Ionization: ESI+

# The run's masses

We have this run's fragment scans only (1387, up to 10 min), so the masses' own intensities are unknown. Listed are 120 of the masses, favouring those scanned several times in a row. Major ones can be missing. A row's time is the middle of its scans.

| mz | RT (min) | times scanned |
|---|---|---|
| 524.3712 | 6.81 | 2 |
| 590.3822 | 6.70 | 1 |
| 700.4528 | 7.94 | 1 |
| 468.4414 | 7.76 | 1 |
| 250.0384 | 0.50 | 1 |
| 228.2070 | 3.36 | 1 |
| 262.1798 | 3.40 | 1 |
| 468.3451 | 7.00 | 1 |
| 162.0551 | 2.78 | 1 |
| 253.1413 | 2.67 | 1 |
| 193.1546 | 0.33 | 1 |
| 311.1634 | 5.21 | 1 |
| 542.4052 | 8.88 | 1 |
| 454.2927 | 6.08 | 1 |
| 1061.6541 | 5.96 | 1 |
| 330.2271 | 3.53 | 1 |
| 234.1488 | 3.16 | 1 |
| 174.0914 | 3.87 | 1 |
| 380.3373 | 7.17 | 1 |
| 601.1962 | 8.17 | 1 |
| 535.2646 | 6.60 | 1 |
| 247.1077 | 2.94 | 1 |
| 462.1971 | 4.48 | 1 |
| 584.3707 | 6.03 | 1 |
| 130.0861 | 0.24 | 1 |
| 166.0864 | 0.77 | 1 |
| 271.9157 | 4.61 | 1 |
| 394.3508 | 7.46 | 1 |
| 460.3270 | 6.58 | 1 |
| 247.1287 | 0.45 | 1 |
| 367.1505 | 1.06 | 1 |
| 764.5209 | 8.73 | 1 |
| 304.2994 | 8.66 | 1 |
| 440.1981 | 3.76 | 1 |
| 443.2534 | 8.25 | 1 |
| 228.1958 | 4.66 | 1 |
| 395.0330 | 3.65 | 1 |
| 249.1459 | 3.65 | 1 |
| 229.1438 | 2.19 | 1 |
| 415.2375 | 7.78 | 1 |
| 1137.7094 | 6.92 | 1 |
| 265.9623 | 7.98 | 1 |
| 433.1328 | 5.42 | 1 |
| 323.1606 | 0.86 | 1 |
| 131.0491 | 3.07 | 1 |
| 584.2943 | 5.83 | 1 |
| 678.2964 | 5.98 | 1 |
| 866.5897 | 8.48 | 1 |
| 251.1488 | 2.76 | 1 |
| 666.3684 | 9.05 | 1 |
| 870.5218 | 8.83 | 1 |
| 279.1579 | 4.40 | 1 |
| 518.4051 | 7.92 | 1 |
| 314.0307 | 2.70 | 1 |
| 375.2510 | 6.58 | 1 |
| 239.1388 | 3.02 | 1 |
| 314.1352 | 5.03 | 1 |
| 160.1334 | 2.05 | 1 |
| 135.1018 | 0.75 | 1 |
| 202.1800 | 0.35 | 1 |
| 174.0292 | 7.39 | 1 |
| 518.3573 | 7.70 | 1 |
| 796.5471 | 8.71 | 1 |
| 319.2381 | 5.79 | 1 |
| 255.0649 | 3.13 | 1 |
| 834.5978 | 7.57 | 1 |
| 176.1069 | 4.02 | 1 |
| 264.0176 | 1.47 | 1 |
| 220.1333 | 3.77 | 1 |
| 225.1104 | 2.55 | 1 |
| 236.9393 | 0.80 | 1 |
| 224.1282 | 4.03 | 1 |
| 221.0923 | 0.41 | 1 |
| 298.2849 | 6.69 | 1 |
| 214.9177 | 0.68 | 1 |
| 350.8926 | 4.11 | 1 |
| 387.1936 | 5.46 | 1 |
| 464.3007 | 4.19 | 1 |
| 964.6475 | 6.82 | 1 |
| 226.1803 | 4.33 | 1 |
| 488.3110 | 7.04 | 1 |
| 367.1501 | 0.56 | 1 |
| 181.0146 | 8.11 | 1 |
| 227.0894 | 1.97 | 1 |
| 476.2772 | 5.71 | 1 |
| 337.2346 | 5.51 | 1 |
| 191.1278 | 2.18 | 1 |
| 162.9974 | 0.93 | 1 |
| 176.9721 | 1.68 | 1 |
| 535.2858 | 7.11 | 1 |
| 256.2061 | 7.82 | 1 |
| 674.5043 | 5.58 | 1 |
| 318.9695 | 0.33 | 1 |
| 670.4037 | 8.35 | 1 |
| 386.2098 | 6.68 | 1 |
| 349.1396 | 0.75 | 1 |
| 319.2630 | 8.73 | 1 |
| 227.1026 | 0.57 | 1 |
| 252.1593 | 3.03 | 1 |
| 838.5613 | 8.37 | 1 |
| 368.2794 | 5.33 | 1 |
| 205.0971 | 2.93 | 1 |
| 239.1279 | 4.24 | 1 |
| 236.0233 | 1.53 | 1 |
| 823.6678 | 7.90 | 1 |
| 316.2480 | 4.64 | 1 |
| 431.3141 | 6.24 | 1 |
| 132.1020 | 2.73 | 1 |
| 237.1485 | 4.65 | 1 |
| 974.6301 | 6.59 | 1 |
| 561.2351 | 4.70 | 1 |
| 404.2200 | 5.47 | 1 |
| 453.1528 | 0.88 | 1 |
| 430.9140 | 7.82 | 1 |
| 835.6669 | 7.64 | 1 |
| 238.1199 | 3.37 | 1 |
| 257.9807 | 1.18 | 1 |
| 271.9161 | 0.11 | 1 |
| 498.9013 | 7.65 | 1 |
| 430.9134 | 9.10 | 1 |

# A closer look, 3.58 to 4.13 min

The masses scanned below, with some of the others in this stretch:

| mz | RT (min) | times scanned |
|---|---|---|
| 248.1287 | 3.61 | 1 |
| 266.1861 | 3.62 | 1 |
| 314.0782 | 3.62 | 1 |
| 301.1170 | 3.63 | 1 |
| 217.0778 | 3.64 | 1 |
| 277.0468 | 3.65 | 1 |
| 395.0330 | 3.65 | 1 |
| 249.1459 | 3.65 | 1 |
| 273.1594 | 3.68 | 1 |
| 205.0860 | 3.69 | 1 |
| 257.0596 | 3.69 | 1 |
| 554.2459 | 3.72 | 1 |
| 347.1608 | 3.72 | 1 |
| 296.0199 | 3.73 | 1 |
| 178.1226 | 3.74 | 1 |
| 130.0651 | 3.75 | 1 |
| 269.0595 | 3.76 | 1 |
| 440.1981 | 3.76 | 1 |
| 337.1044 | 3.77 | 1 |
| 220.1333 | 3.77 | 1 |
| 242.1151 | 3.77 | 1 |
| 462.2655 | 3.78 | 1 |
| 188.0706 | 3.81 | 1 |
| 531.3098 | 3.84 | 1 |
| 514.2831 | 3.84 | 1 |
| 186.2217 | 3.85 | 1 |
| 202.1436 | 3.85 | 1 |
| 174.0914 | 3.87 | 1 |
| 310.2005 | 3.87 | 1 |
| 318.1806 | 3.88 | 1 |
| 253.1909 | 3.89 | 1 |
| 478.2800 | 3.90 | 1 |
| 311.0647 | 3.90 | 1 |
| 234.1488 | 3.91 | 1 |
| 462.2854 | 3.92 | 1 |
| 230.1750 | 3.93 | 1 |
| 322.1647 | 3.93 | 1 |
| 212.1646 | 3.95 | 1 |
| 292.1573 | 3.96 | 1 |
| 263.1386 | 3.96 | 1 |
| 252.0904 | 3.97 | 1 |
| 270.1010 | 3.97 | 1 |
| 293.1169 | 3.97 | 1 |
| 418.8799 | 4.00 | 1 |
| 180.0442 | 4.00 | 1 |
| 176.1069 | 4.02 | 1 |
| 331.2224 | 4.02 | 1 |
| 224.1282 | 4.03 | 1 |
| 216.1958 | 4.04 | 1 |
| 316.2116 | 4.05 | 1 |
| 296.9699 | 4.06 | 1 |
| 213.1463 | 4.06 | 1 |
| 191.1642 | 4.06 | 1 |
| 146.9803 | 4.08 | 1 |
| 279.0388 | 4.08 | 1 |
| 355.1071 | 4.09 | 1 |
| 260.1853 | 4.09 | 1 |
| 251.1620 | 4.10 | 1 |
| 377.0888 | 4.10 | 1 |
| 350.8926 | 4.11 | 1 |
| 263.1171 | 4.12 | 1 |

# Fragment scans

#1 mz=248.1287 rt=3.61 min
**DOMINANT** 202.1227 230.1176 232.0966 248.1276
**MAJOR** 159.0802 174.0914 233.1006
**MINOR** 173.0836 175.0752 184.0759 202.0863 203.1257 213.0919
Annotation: Ion formula C14H18NO3+; adduct and structure open.
Assigned peaks:
- 159.0802 C11H11O+ loss of C3H7NO2
- 173.0836 C11H11NO+•
- 174.0914 C11H12NO+ loss of C3H6O2
- 175.0752 C11H11O2+ loss of C3H7NO
- 184.0759 C12H10NO+
- 202.0863 C12H12NO2+ loss of C2H6O
- 202.1227 C13H16NO+ loss of CH2O2
- 213.0919 C14H13O2+ loss of H2O + NH3
- 230.1176 C14H16NO2+ loss of H2O
- 232.0966 C13H14NO3+ loss of CH4
- 248.1276 C14H18NO3+ (precursor)

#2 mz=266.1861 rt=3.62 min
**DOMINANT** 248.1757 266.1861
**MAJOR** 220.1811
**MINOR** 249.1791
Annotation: Likely formula C14H23N3O2 ([M+H]+, ion C14H24N3O2+).
Assigned peaks:
- 220.1811 C13H22N3+ loss of CH2O2
- 248.1757 C14H22N3O+ loss of H2O
- 266.1861 C14H24N3O2+ (precursor)

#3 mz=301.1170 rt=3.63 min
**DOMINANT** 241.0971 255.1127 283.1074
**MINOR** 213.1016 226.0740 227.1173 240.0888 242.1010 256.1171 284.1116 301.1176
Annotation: Likely formula C16H16N2O4 ([M+H]+, ion C16H17N2O4+).
Assigned peaks:
- 213.1016 C13H13N2O+ loss of C3H4O3
- 227.1173 C14H15N2O+ loss of C2H2O3
- 240.0888 C14H12N2O2+•
- 241.0971 C14H13N2O2+ loss of C2H4O2
- 255.1127 C15H15N2O2+ loss of CH2O2
- 283.1074 C16H15N2O3+ loss of H2O
- 301.1176 C16H17N2O4+ (precursor)
Chance of each structure for C16H16N2O4 [M+H]+:
- 0.16 C=CC1=C(C)C(=CC2=NC(=O)C(CCC(=O)O)=C2C)NC1=O
- 0.84 other

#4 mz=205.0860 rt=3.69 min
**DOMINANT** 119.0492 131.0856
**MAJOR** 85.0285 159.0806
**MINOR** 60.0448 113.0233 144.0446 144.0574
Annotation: Ion formula C12H13O3+; adduct and structure open.
Assigned peaks:
- 85.0285 C4H5O2+ loss of C8H8O
- 113.0233 C5H5O3+ loss of C7H8
- 119.0492 C8H7O+ loss of C4H6O2
- 131.0856 C10H11+ loss of C2H2O3
- 159.0806 C11H11O+ loss of CH2O2

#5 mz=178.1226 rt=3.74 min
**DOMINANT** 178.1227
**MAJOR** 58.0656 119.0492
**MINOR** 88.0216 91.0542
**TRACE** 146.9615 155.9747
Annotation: Ion formula C11H16NO+; adduct and structure open.
Assigned peaks:
- 58.0656 C3H8N+ loss of C8H8O
- 91.0542 C7H7+ loss of C4H9NO
- 119.0492 C8H7O+ loss of C3H9N
- 178.1227 C11H16NO+ (precursor)
Chance of each structure for C11H16NO [M]+:
- 0.34 (3-formylphenyl)methyl-trimethylazanium, C[N+](C)(C)Cc1cccc(C=O)c1
- 0.27 (2-formylphenyl)methyl-trimethylazanium, C[N+](C)(C)Cc1ccccc1C=O
- 0.16 trimethyl(phenacyl)azanium, C[N+](C)(C)CC(=O)c1ccccc1
- 0.04 (4-formylphenyl)methyl-trimethylazanium, C[N+](C)(C)Cc1ccc(C=O)cc1
- 0.19 other

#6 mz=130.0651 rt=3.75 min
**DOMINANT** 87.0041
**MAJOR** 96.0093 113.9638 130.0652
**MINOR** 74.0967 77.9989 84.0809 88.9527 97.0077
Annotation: Best ion formula, uncertain: C9H8N+. May be an in-source fragment. Some main peaks are unassigned, so the spectrum may be mixed.

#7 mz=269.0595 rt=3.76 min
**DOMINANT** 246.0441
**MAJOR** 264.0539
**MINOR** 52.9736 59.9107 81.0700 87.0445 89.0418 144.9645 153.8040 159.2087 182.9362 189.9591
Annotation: Low-mass fragments fit 87.0445 C4H7O2+, 81.0700 C6H9+.

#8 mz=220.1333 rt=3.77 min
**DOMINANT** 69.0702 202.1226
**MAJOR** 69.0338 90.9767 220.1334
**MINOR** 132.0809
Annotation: Likely formula C13H17NO2 ([M+H]+, ion C13H18NO2+).
Assigned peaks:
- 69.0338 C4H5O+ loss of C9H13NO
- 69.0702 C5H9+ loss of C8H9NO2
- 132.0809 C9H10N+ loss of C4H8O2
- 202.1226 C13H16NO+ loss of H2O
- 220.1334 C13H18NO2+ (precursor)

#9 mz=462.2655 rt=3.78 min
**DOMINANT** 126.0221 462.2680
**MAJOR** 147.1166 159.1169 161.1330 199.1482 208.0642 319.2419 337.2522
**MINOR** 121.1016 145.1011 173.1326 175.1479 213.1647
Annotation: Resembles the [M+H-2H2O]+ spectrum of taurohyocholic acid (CC(CCC(=O)NCCS(=O)(=O)O)C1CCC2C3C(O)C(O)C4CC(O)CCC4(C)C3CCC12C, m/z 480.2778); the precursor differs by -H2O. Ion formula C26H40NO4S+. The formula is firmer than the structure.
Assigned peaks:
- 121.1016 C9H13+
- 126.0221 C2H8NO3S+
- 145.1011 C11H13+
- 147.1166 C11H15+
- 159.1169 C12H15+
- 161.1330 C12H17+
- 173.1326 C13H17+
- 175.1479 C13H19+
- 199.1482 C15H19+
- 208.0642 C7H14NO4S+
- 213.1647 C16H21+
- 319.2419 C24H31+
- 337.2522 C24H33O+ loss of C2H7NO3S
- 462.2680 C26H40NO4S+ (precursor)

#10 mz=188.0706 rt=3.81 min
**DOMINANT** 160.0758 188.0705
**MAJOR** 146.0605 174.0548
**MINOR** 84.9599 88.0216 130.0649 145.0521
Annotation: Ion formula C11H10NO2+; adduct and structure open.
Assigned peaks:
- 130.0649 C9H8N+ loss of C2H2O2
- 146.0605 C9H8NO+ loss of C2H2O
- 160.0758 C10H10NO+ loss of CO
- 174.0548 C10H8NO2+ loss of CH2
- 188.0705 C11H10NO2+ (precursor)

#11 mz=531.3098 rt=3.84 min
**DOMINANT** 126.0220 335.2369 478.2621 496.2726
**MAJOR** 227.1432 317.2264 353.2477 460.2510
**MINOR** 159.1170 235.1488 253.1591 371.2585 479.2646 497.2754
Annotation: Best ion formula, uncertain: C26H47N2O7S+. Class: Steroids and steroid derivatives.
Assigned peaks:
- 126.0220 C2H8NO3S+
- 159.1170 C12H15+
- 227.1432 C16H19O+
- 235.1488 C18H19+
- 371.2585 C24H35O3+
- 460.2510 C26H38NO4S+
- 478.2621 C26H40NO5S+ loss of 2 H2O + NH3
- 496.2726 C26H42NO6S+ loss of H2O + NH3
Chance of each structure for C26H43NO7S [M+NH4]+:
- 0.14 CC(CCC(=O)NCCS(=O)(=O)O)C1CCC2C3C(=O)C(O)C4CC(O)CCC4(C)C3CCC12C (in silico)
- 0.86 other

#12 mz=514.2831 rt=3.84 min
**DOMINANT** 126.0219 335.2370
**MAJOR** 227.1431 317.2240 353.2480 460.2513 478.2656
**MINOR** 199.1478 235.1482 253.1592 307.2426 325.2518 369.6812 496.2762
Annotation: Tentatively 7-oxo-taurodeoxycholate, CC(CCC(=O)NCCS(=O)(=O)O)C1CCC2C3C(=O)CC4CC(O)CCC4(C)C3CC(O)C12C (C26H43NO7S, [M+H]+).
Assigned peaks:
- 126.0219 C2H8NO3S+
- 199.1478 C15H19+
- 227.1431 C16H19O+
- 235.1482 C18H19+
- 253.1592 C18H21O+
- 307.2426 C23H31+
- 325.2518 C23H33O+
- 335.2370 C24H31O+
- 353.2480 C24H33O2+
- 460.2513 C26H38NO4S+ loss of 3 H2O
Chance of each structure for C26H43NO7S [M+H]+:
- 0.51 7-oxo-taurodeoxycholate, CC(CCC(=O)NCCS(=O)(=O)O)C1CCC2C3C(=O)CC4CC(O)CCC4(C)C3CC(O)C12C
- 0.49 other

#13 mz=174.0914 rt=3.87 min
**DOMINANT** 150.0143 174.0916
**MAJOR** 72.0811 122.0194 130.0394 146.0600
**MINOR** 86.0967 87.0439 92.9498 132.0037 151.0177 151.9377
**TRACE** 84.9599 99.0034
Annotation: Mass differences fit C2H4 to 146.0600.

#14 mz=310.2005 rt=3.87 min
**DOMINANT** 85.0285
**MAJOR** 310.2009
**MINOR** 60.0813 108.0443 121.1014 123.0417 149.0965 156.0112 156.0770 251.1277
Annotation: [M+H]+ of CAR 10:3, C17H27NO4 (rule-based lipid annotation).
Assigned peaks:
- 60.0813 C3H10N+
- 85.0285 C4H5O2+
- 108.0443 C6H6NO+
- 121.1014 C9H13+ loss of C8H15NO4
- 149.0965 C10H13O+ loss of C7H15NO3
- 251.1277 C14H19O4+ loss of C3H9N
- 310.2009 C17H28NO4+ (precursor)

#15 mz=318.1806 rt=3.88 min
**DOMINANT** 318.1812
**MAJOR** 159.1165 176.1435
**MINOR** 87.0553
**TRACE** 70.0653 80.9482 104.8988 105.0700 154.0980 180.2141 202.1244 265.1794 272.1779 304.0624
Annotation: Formula candidates: C17H24N3O3+, score 0.59. The first would be C17H23N3O3 as [M+H]+. If C17H24N3O3+: fragments: 176.1435 C12H18N+, 159.1165 C12H15+, 154.0980 C7H12N3O+, 105.0700 C8H9+, 87.0553 C3H7N2O+, 70.0653 C4H8N+.

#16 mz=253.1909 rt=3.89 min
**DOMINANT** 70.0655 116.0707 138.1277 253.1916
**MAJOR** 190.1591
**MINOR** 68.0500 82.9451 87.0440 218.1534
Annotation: Best ion formula, uncertain: C14H25N2O2+. Class: Carboxylic acids and derivatives.
Assigned peaks:
- 68.0500 C4H6N+ loss of C10H19NO2
- 70.0655 C4H8N+ loss of C10H17NO2
- 87.0440 C4H7O2+ loss of C10H18N2
- 116.0707 C5H10NO2+ loss of C9H15N
- 138.1277 C9H16N+ loss of C5H9NO2
- 190.1591 C13H20N+ loss of CH5NO2
- 218.1534 C14H20NO+ loss of H2O + NH3
- 253.1916 C14H25N2O2+ (precursor)

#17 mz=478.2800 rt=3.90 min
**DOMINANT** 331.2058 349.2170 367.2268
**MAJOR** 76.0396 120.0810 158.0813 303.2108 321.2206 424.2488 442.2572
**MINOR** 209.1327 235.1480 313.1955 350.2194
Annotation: Likely formula C26H39NO7 ([M+H]+, ion C26H40NO7+).
Assigned peaks:
- 76.0396 C2H6NO2+
- 120.0810 C8H10N+
- 158.0813 C7H12NO3+
- 209.1327 C16H17+
- 235.1480 C18H19+
- 303.2108 C23H27+
- 313.1955 C24H25+
- 321.2206 C23H29O+
- 331.2058 C24H27O+
- 349.2170 C24H29O2+
- 367.2268 C24H31O3+
- 424.2488 C26H34NO4+ loss of 3 H2O

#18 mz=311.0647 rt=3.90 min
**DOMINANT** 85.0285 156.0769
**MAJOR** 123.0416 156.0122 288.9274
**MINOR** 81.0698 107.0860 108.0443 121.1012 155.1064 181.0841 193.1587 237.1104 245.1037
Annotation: Low-mass fragments fit 156.0769 C6H10N3O2+, 108.0443 C6H6NO+, 107.0860 C8H11+, 85.0285 C4H5O2+, 81.0698 C6H9+.

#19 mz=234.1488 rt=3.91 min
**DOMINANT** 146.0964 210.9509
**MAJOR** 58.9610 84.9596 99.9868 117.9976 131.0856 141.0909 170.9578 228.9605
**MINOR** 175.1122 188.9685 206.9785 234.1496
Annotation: Best ion formula, uncertain: C14H20NO2+. Some main peaks are unassigned, so the spectrum may be mixed.

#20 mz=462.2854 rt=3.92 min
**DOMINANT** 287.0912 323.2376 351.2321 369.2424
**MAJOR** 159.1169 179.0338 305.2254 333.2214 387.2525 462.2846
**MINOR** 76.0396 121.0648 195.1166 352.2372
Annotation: Likely formula C26H39NO6 ([M+H]+, ion C26H40NO6+). Class: Steroids and steroid derivatives.
Assigned peaks:
- 76.0396 C2H6NO2+
- 121.0648 C8H9O+
- 159.1169 C12H15+
- 179.0338 C9H7O4+
- 195.1166 C15H15+
- 323.2376 C23H31O+ loss of C3H9NO5
- 333.2214 C24H29O+
- 351.2321 C24H31O2+
- 369.2424 C24H33O3+ loss of C2H7NO3
- 387.2525 C24H35O4+ loss of C2H5NO2
- 462.2846 C26H40NO6+ (precursor)
Chance of each structure for C26H39NO6 [M+H]+:
- 0.19 CC(CCC(=O)NCC(=O)O)C1CCC2C3C(=O)CC4CC(O)CCC4(C)C3CC(=O)C12C (in silico)
- 0.81 other

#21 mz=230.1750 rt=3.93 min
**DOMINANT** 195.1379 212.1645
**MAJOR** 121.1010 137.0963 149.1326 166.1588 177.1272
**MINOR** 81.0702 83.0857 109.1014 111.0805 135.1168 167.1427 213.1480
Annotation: Likely formula C12H23NO3 ([M+H]+, ion C12H24NO3+).
Assigned peaks:
- 81.0702 C6H9+ loss of C6H15NO3
- 83.0857 C6H11+ loss of C6H13NO3
- 109.1014 C8H13+ loss of C4H11NO3
- 111.0805 C7H11O+ loss of C5H13NO2
- 121.1010 C9H13+
- 135.1168 C10H15+
- 137.0963 C9H13O+
- 149.1326 C11H17+
- 166.1588 C11H20N+ loss of CH2O2 + H2O
- 167.1427 C11H19O+ loss of CH5NO2
- 177.1272 C12H17O+ loss of 2 H2O + NH3
- 195.1379 C12H19O2+ loss of H2O + NH3
- 212.1645 C12H22NO2+ loss of H2O
- 213.1480 C12H21O3+ loss of NH3
Chance of each structure for C12H23NO3 [M+H]+:
- 0.21 12-amino-12-oxododecanoic acid, NC(=O)CCCCCCCCCCC(=O)O (in silico)
- 0.79 other

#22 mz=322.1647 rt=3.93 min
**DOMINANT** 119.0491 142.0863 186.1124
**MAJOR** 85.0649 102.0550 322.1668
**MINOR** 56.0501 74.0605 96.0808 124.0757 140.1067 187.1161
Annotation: Ion formula C17H24NO5+; adduct and structure open.
Assigned peaks:
- 56.0501 C3H6N+
- 74.0605 C3H8NO+
- 85.0649 C5H9O+
- 96.0808 C6H10N+
- 102.0550 C4H8NO2+
- 119.0491 C8H7O+
- 124.0757 C7H10NO+ loss of C10H14O4
- 140.1067 C8H14NO+ loss of C9H10O4
- 142.0863 C7H12NO2+ loss of C10H12O3
- 186.1124 C9H16NO3+ loss of C8H8O2
- 322.1668 C17H24NO5+ (precursor)

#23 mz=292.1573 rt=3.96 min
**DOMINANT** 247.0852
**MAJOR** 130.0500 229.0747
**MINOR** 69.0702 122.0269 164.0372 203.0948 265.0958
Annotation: Ion formula C13H26NO4S+; adduct and structure open. A better scan would help confirm this.

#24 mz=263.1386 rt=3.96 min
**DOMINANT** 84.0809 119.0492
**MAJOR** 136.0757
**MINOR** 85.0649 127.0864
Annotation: Precursor ion composition C14H19N2O3+; no structure assigned.
Assigned peaks:
- 84.0809 C5H10N+ loss of C9H9NO3
- 85.0649 C5H9O+ loss of C9H10N2O2
- 119.0492 C8H7O+ loss of C6H12N2O2
- 127.0864 C6H11N2O+ loss of C8H8O2
- 136.0757 C8H10NO+ loss of C6H9NO2

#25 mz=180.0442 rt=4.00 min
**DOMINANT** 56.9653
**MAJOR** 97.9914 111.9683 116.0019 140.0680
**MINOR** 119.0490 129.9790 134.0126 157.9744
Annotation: Likely calcium adduct ion: CaC6H10N3O+.

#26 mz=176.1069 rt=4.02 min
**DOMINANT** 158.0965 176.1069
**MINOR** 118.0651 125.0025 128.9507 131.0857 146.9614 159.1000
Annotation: Ion formula C11H14NO+; adduct and structure open.
Assigned peaks:
- 118.0651 C8H8N+ loss of C3H6O
- 131.0857 C10H11+ loss of CH3NO
- 158.0965 C11H12N+ loss of H2O
- 176.1069 C11H14NO+ (precursor)

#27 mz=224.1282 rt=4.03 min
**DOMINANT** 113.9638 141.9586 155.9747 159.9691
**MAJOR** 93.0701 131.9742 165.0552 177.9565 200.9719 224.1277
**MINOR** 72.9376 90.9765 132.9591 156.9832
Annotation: Ion formula C12H18NO3+; adduct and structure open. A better scan would help confirm this. Some main peaks are unassigned, so the spectrum may be mixed.

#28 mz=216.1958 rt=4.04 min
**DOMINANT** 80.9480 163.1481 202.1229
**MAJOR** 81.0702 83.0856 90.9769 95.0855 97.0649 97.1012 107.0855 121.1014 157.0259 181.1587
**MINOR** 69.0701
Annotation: Likely formula C12H22O2 ([M+NH4]+, ion C12H26NO2+). A better scan would help confirm this.
Assigned peaks:
- 69.0701 C5H9+ loss of C7H17NO2
- 81.0702 C6H9+
- 83.0856 C6H11+ loss of C6H15NO2
- 95.0855 C7H11+
- 97.0649 C6H9O+
- 97.1012 C7H13+ loss of C5H13NO2
- 107.0855 C8H11+
- 121.1014 C9H13+
- 163.1481 C12H19+ loss of 2 H2O + NH3
- 181.1587 C12H21O+ loss of H2O + NH3

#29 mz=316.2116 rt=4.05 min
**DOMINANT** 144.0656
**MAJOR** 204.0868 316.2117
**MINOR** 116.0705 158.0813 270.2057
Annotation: Likely formula C16H29NO5 ([M+H]+, ion C16H30NO5+).
Assigned peaks:
- 116.0705 C5H10NO2+
- 144.0656 C6H10NO3+ loss of C10H20O2
- 158.0813 C7H12NO3+ loss of C9H18O2
- 204.0868 C8H14NO5+ loss of C8H16
- 270.2057 C15H28NO3+ loss of CH2O2
- 316.2117 C16H30NO5+ (precursor)

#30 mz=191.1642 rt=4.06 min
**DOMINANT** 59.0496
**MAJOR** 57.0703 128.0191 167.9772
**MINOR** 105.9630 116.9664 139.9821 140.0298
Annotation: Likely formula C10H22O3 ([M+H]+, ion C10H23O3+).
Assigned peaks:
- 57.0703 C4H9+ loss of C6H14O3
- 59.0496 C3H7O+ loss of C7H16O2
Chance of each structure for C10H22O3 [M+H]+:
- 0.21 1-(1-butoxypropan-2-yloxy)propan-2-ol, CCCCOCC(C)OCC(C)O
- 0.05 3-(3-butoxypropoxy)propan-1-ol, CCCCOCCCOCCCO (in silico)
- 0.04 2-(2-butoxypropoxy)propan-1-ol, CCCCOC(C)COC(C)CO
- 0.70 other

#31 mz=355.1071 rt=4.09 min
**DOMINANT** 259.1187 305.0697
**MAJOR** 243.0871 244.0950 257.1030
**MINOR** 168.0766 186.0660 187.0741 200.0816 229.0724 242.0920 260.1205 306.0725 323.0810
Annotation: Likely formula C14H18N4O5S ([M+H]+, ion C14H19N4O5S+).
Assigned peaks:
- 168.0766 C7H10N3O2+ loss of C7H9NO3S
- 186.0660 C10H8N3O+ loss of C4H11NO4S
- 200.0816 C11H10N3O+ loss of C3H9NO4S
- 229.0724 C11H9N4O2+
- 242.0920 C13H12N3O2+
- 243.0871 C12H11N4O2+
- 244.0950 C12H12N4O2+•
- 257.1030 C13H13N4O2+
- 259.1187 C13H15N4O2+ loss of CH4O3S
- 305.0697 C13H13N4O3S+
- 323.0810 C13H15N4O4S+ loss of CH4O

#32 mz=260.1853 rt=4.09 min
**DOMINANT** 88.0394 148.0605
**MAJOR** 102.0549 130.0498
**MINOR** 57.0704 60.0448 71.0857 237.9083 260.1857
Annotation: Ion formula C13H26NO4+; adduct and structure open.
Assigned peaks:
- 57.0704 C4H9+
- 60.0448 C2H6NO+
- 71.0857 C5H11+ loss of C8H15NO4
- 88.0394 C3H6NO2+ loss of C10H20O2
- 102.0549 C4H8NO2+ loss of C9H18O2
- 130.0498 C5H8NO3+ loss of C8H18O
- 148.0605 C5H10NO4+ loss of C8H16
- 260.1857 C13H26NO4+ (precursor)

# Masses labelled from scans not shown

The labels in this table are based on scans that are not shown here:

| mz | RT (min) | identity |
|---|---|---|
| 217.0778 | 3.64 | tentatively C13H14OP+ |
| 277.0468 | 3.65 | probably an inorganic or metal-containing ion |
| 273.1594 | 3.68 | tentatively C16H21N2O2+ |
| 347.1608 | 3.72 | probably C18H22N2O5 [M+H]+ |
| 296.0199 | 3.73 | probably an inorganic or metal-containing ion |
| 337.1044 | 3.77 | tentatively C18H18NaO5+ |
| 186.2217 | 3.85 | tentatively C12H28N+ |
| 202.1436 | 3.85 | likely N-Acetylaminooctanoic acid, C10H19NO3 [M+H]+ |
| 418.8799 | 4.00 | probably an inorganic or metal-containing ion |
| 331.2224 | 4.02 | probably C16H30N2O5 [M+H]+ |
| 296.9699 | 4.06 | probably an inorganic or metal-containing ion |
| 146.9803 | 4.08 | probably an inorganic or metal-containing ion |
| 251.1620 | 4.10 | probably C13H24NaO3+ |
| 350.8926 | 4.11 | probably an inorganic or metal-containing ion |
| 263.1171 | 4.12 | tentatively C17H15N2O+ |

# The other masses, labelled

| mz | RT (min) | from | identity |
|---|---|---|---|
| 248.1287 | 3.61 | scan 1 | C14H18NO3+ |
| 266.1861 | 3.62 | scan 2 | probably C14H23N3O2 [M+H]+ |
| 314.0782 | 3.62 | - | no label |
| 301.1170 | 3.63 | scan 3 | probably C16H16N2O4 [M+H]+ |
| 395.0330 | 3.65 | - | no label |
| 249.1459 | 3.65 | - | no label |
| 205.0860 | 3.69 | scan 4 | C12H13O3+ |
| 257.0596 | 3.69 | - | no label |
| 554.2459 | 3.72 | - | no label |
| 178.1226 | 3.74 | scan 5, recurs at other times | C11H16NO+ (perhaps background, or a peak's tail) |
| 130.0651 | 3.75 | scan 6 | tentatively C9H8N+ (the spectrum may be mixed) |
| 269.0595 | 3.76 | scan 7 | no label |
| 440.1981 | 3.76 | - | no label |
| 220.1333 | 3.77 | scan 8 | probably C13H17NO2 [M+H]+ |
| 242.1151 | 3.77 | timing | probably [M+Na]+ of the molecule that gives 220.1333 (C13H17NO2) |
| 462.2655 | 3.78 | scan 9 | C26H40NO4S+ |
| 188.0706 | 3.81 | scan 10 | C11H10NO2+ |
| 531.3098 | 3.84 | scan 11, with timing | probably [M+NH4]+ of the molecule that gives 514.2831 (tentatively 7-oxo-taurodeoxycholate) |
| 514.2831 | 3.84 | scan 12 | tentatively 7-oxo-taurodeoxycholate, C26H43NO7S [M+H]+ |
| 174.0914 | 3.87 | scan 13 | no label |
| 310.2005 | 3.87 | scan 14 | CAR 10:3, C17H27NO4 [M+H]+ |
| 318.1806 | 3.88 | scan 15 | no label |
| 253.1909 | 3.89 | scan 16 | tentatively C14H25N2O2+ |
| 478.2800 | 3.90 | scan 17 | probably C26H39NO7 [M+H]+ |
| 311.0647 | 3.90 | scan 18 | no label |
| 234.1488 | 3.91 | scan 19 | tentatively C14H20NO2+ (the spectrum may be mixed) |
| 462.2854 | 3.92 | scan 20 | probably C26H39NO6 [M+H]+ |
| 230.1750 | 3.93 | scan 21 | probably C12H23NO3 [M+H]+ |
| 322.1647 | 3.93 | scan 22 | C17H24NO5+ |
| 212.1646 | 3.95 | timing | probably [M+H-H2O]+ of the molecule that gives 230.1750 (C12H23NO3) |
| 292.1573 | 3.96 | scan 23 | probably C13H26NO4S+ |
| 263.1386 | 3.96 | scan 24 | C14H19N2O3+ |
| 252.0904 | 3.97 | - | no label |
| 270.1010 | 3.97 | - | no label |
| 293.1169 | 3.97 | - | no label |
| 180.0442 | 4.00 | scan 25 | probably a calcium adduct ion |
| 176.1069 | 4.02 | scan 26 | C11H14NO+ |
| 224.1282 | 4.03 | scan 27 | probably C12H18NO3+ (the spectrum may be mixed) |
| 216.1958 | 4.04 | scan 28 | probably C12H22O2 [M+NH4]+ |
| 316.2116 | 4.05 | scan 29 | probably C16H29NO5 [M+H]+ |
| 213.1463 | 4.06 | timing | probably [M+Na]+ of the molecule that gives 191.1642 (C10H22O3) |
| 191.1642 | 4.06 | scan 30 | probably C10H22O3 [M+H]+ |
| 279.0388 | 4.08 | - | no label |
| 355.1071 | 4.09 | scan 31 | probably C14H18N4O5S [M+H]+ |
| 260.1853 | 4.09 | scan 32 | C13H26NO4+ |
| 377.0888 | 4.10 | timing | probably [M+Na]+ of the molecule that gives 355.1071 (C14H18N4O5S) |

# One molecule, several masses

- At 3.77 min, 2 masses probably come from one molecule, C13H17NO2: 220.1333 [M+H]+ and 242.1151 [M+Na]+.
- At 3.84 min, 2 masses probably come from one molecule, tentatively 7-oxo-taurodeoxycholate (C26H43NO7S): 514.2831 [M+H]+ and 531.3098 [M+NH4]+.
- At 3.93 min, 2 masses probably come from one molecule, C12H23NO3: 230.1750 [M+H]+ and 212.1646 [M+H-H2O]+.
- At 4.06 min, 2 masses probably come from one molecule, C10H22O3: 191.1642 [M+H]+ and 213.1463 [M+Na]+.
- At 4.09 min, 2 masses probably come from one molecule, C14H18N4O5S: 355.1071 [M+H]+ and 377.0888 [M+Na]+.